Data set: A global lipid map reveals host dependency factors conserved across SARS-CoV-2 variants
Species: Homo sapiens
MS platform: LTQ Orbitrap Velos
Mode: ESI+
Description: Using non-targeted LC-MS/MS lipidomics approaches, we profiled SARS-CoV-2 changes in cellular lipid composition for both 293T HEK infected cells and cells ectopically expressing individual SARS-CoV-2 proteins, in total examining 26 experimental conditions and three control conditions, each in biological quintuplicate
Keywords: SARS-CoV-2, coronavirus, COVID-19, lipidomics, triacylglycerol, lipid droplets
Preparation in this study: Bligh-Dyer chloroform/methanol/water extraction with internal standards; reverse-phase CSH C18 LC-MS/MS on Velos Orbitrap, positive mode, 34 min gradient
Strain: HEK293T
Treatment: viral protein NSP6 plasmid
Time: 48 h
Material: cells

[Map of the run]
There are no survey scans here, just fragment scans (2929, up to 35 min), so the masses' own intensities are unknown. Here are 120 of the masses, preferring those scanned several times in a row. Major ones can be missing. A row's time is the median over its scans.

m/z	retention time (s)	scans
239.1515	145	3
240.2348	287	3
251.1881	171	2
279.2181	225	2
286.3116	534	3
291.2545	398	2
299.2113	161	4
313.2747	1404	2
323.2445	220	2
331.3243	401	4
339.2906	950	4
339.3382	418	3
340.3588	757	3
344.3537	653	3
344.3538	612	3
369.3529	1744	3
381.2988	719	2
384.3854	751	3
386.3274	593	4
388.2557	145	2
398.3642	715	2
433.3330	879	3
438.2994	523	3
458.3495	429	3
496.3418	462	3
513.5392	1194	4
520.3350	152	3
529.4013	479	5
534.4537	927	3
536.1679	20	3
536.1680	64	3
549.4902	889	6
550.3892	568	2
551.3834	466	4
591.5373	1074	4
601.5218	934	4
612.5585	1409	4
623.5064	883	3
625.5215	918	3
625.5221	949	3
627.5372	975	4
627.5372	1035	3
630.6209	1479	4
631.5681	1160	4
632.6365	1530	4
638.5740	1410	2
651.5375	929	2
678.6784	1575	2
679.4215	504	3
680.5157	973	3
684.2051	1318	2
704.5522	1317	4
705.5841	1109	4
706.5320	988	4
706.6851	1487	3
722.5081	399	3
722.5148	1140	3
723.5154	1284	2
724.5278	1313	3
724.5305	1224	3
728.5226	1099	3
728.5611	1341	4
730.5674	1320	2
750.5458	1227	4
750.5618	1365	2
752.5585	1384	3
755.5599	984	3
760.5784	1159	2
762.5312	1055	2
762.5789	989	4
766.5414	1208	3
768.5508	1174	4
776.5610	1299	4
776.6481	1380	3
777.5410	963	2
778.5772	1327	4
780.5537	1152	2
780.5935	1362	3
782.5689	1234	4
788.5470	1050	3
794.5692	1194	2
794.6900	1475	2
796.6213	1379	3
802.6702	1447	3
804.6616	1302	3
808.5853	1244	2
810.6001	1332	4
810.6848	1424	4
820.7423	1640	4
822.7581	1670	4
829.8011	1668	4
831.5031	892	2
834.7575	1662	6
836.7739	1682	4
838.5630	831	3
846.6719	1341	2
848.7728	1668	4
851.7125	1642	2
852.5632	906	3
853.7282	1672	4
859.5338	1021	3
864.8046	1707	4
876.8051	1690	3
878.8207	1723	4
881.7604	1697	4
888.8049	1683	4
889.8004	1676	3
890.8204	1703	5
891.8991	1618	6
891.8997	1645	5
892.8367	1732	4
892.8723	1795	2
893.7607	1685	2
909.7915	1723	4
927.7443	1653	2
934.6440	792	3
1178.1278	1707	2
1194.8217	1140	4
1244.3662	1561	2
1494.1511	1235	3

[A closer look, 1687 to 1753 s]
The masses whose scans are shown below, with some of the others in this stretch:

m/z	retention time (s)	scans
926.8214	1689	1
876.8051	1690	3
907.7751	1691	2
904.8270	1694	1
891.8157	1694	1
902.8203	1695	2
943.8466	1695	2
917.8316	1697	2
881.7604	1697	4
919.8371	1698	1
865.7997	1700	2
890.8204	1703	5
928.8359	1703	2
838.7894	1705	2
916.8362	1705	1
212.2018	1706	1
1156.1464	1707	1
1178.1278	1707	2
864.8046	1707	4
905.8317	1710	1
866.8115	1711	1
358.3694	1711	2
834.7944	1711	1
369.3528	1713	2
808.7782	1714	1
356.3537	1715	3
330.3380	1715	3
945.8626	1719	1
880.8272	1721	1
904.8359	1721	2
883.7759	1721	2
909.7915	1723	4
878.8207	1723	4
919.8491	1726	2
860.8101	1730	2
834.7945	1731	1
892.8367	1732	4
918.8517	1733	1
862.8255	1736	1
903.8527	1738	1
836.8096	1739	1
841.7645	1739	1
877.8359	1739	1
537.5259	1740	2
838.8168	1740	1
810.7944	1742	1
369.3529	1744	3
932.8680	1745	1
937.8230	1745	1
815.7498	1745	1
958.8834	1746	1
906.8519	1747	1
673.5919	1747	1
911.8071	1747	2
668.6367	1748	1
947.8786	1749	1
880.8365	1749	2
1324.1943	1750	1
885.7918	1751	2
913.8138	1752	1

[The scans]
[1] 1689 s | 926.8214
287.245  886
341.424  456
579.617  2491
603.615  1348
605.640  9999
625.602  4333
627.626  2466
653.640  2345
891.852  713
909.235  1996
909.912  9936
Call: Tentative composition C59H108NO6+. A better scan would help confirm this.

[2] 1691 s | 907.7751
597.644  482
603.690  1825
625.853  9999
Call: The ion is C57H104NaO6+. A better scan would help confirm this.

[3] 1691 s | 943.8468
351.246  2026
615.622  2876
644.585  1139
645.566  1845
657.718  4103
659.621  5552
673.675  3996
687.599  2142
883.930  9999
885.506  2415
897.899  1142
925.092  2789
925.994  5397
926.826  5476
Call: Tentative composition C59H111N2O6+. Another ion of the same compound would help confirm this.

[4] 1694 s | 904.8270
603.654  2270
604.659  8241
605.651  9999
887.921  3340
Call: The ion is C57H108NO6+. The selected precursor is its M+2 isotope peak.

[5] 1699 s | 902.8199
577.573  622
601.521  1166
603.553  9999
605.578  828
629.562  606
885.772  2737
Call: The ion is C57H108NO6+. A better scan would help confirm this.

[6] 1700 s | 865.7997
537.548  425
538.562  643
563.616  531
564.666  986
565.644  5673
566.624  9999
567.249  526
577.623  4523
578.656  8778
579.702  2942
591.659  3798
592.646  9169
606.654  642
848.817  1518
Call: Tentative composition C53H105N2O6+. A better scan would help confirm this.

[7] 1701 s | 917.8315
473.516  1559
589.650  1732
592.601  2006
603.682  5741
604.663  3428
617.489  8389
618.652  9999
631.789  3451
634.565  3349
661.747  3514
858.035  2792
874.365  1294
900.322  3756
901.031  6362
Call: Tentative composition C57H109N2O6+. Another ion of the same compound would help confirm this.

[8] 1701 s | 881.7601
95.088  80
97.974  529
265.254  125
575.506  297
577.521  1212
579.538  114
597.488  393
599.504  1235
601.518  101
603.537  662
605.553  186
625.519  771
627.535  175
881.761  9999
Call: Likely formula C55H102O6 ([M+Na]+, ion C55H102NaO6+).
Assigned peaks: 881.761: precursor; 627.535: C39H72NaO4+; 625.519: C39H70NaO4+; 605.553: C39H73O4+; 603.537: C39H71O4+; 601.518: C37H70NaO4+; 599.504: C37H68NaO4+; 597.488: C37H66NaO4+; 579.538: C37H71O4+; 577.521: C37H69O4+; 575.506: C37H67O4+; 265.254: C18H33O+

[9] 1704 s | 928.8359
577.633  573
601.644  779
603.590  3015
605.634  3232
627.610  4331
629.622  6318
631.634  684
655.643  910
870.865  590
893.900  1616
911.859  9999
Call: Tentative composition C59H110NO6+.

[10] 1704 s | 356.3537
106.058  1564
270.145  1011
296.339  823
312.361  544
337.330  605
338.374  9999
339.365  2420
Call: The ion is C22H46NO2+. Some main peaks are unassigned, so the spectrum may be mixed.

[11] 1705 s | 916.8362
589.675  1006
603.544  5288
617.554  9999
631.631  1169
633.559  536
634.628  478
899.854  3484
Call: The ion is C58H110NO6+. Likely class: Glycerolipids.
Assigned peaks: 617.554: C40H73O4+

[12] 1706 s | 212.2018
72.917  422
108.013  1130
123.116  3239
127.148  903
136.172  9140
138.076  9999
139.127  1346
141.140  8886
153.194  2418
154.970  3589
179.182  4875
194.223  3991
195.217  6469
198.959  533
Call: Tentative composition C13H26NO+. A better scan would help confirm this. Some main peaks are unassigned, so the spectrum may be mixed.

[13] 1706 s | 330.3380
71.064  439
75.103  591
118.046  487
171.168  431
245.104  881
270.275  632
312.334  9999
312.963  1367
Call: Tentative composition C20H44NO2+. Some main peaks are unassigned, so the spectrum may be mixed.

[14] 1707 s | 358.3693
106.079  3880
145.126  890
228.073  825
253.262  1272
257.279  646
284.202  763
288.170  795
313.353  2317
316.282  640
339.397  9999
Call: Tentative composition C22H48NO2+.

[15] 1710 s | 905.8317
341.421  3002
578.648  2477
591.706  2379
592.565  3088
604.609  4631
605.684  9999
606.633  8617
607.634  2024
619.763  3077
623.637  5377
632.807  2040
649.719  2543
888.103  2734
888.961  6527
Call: Tentative composition C56H109N2O6+. Another ion of the same compound would help confirm this.

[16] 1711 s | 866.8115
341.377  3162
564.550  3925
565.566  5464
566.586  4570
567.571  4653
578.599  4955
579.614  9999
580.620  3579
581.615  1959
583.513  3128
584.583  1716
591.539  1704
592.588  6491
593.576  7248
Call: Tentative composition C54H106NO6+. The selected precursor is its M+2 isotope peak.

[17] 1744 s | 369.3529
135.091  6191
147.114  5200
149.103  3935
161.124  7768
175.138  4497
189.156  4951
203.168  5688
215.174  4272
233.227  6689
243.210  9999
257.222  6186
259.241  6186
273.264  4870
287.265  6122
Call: Tentative composition C27H45+. A better scan would help confirm this. Some main peaks are unassigned, so the spectrum may be mixed.

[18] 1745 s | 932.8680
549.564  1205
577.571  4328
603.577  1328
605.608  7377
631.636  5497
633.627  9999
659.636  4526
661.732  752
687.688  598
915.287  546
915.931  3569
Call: Tentative composition C59H114NO6+.

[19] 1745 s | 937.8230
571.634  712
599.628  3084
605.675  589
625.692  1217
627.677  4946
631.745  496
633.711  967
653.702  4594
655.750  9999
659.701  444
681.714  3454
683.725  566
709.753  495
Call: The ion is C59H110NaO6+. A better scan would help confirm this.

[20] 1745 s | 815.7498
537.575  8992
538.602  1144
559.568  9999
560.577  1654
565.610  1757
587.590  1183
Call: Tentative composition C51H100NaO5+. Another ion of the same compound would help confirm this.

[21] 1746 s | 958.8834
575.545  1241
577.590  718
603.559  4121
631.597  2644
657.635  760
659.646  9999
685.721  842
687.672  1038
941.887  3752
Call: The ion is C61H116NO6+. A better scan would help confirm this.

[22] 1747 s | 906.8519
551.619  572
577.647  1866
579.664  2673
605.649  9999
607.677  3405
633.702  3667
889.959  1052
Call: The ion is C57H112NO6+.
Assigned peaks: 607.677: C42H87O+

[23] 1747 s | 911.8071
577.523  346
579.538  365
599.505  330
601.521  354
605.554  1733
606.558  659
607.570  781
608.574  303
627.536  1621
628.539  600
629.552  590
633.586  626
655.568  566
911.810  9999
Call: Likely formula C57H108O6 ([M+Na]+, ion C57H108NaO6+). Likely class: Glycerolipids.
Assigned peaks: 911.810: precursor; 655.568: C41H76NaO4+; 633.586: C41H77O4+; 627.536: C39H72NaO4+; 607.570: C39H75O4+; 605.554: C39H73O4+; 599.505: C37H68NaO4+; 579.538: C37H71O4+; 577.523: C37H69O4+

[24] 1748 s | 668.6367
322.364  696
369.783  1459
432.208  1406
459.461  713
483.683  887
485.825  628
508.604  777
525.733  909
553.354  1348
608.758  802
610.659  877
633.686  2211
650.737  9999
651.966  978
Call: Likely inorganic or metal-containing ion.

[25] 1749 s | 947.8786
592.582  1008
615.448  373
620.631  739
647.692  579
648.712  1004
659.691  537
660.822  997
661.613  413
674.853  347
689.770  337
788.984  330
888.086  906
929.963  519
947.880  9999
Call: Tentative composition C59H115N2O6+. Another ion of the same compound would help confirm this.

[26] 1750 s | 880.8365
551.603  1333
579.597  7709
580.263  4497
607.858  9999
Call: The ion is C55H110NO6+. A better scan would help confirm this. Some main peaks are unassigned, so the spectrum may be mixed.

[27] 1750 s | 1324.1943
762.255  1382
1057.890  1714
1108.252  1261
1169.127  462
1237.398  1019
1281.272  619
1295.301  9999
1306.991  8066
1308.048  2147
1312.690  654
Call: Tentative composition C90H156NaO4+. Another ion of the same compound would help confirm this. Some main peaks are unassigned, so the spectrum may be mixed.

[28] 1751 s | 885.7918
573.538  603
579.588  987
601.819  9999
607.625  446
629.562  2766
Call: The ion is C55H106NaO6+. A better scan would help confirm this. Some main peaks are unassigned, so the spectrum may be mixed.

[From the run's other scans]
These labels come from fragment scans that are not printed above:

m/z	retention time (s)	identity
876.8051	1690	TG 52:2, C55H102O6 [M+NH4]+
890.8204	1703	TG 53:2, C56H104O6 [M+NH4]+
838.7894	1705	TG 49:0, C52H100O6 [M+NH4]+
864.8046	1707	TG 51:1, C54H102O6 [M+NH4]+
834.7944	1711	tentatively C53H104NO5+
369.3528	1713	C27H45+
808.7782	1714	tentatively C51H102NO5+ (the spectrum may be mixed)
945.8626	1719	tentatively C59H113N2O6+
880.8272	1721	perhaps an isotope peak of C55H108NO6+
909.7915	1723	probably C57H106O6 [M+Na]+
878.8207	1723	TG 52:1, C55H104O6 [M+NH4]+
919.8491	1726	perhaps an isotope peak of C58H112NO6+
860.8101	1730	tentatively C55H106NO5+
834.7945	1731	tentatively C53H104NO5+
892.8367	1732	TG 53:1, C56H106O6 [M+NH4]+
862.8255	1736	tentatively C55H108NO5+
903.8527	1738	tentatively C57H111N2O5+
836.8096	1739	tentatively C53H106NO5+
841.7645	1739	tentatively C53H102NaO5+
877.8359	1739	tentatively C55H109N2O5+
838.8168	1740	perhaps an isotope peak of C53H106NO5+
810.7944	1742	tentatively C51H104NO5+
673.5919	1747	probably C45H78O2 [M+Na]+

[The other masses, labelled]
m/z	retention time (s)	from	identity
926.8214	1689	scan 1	tentatively C59H108NO6+
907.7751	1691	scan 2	probably C57H104NaO6+
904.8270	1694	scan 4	perhaps an isotope peak of C57H108NO6+
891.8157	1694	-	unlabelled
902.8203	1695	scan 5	probably C57H108NO6+
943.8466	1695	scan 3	tentatively C59H111N2O6+
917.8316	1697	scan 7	tentatively C57H109N2O6+
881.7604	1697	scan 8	probably C55H102O6 [M+Na]+
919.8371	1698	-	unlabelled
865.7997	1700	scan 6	tentatively C53H105N2O6+
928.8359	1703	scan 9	tentatively C59H110NO6+
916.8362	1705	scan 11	C58H110NO6+
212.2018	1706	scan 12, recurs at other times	tentatively C13H26NO+ (the spectrum may be mixed) (perhaps background, or a peak's tail)
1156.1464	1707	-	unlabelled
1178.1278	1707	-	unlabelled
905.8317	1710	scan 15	tentatively C56H109N2O6+
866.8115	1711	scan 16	perhaps an isotope peak of C54H106NO6+
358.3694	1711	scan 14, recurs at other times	tentatively C22H48NO2+ (perhaps background, or a peak's tail)
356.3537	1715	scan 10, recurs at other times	probably C22H46NO2+ (the spectrum may be mixed) (perhaps background, or a peak's tail)
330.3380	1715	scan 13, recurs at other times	tentatively C20H44NO2+ (the spectrum may be mixed) (perhaps background, or a peak's tail)
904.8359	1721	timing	probably [M+NH4]+ of the molecule that gives 909.7915 (C57H106O6)
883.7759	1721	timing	probably [M+Na]+ of the molecule that gives 878.8207 (TG 52:1)
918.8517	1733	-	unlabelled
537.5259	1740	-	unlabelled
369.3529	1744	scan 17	tentatively C27H45+ (the spectrum may be mixed)
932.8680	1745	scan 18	tentatively C59H114NO6+
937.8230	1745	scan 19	probably C59H110NaO6+
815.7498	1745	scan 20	tentatively C51H100NaO5+
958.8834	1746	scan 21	probably C61H116NO6+
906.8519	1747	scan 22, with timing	probably [M+NH4]+ of the molecule that gives 911.8071 (C57H108O6)
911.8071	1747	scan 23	probably C57H108O6 [M+Na]+
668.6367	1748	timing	probably [M+NH4]+ of the molecule that gives 673.5919 (C45H78O2)
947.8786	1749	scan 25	tentatively C59H115N2O6+
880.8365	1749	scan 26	probably C55H110NO6+ (the spectrum may be mixed)
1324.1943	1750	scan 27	tentatively C90H156NaO4+ (the spectrum may be mixed)
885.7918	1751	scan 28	probably C55H106NaO6+ (the spectrum may be mixed)
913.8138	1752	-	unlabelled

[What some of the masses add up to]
- At 1723 s, 2 masses probably come from one molecule, C57H106O6: 909.7915 [M+Na]+ and 904.8359 [M+NH4]+.
- At 1723 s, 2 masses probably come from one molecule, TG 52:1 (C55H104O6): 878.8207 [M+NH4]+ and 883.7759 [M+Na]+.
- At 1747 s, 2 masses probably come from one molecule, C45H78O2: 673.5919 [M+Na]+ and 668.6367 [M+NH4]+.
- At 1747 s, 2 masses probably come from one molecule, C57H108O6: 911.8071 [M+Na]+ and 906.8519 [M+NH4]+.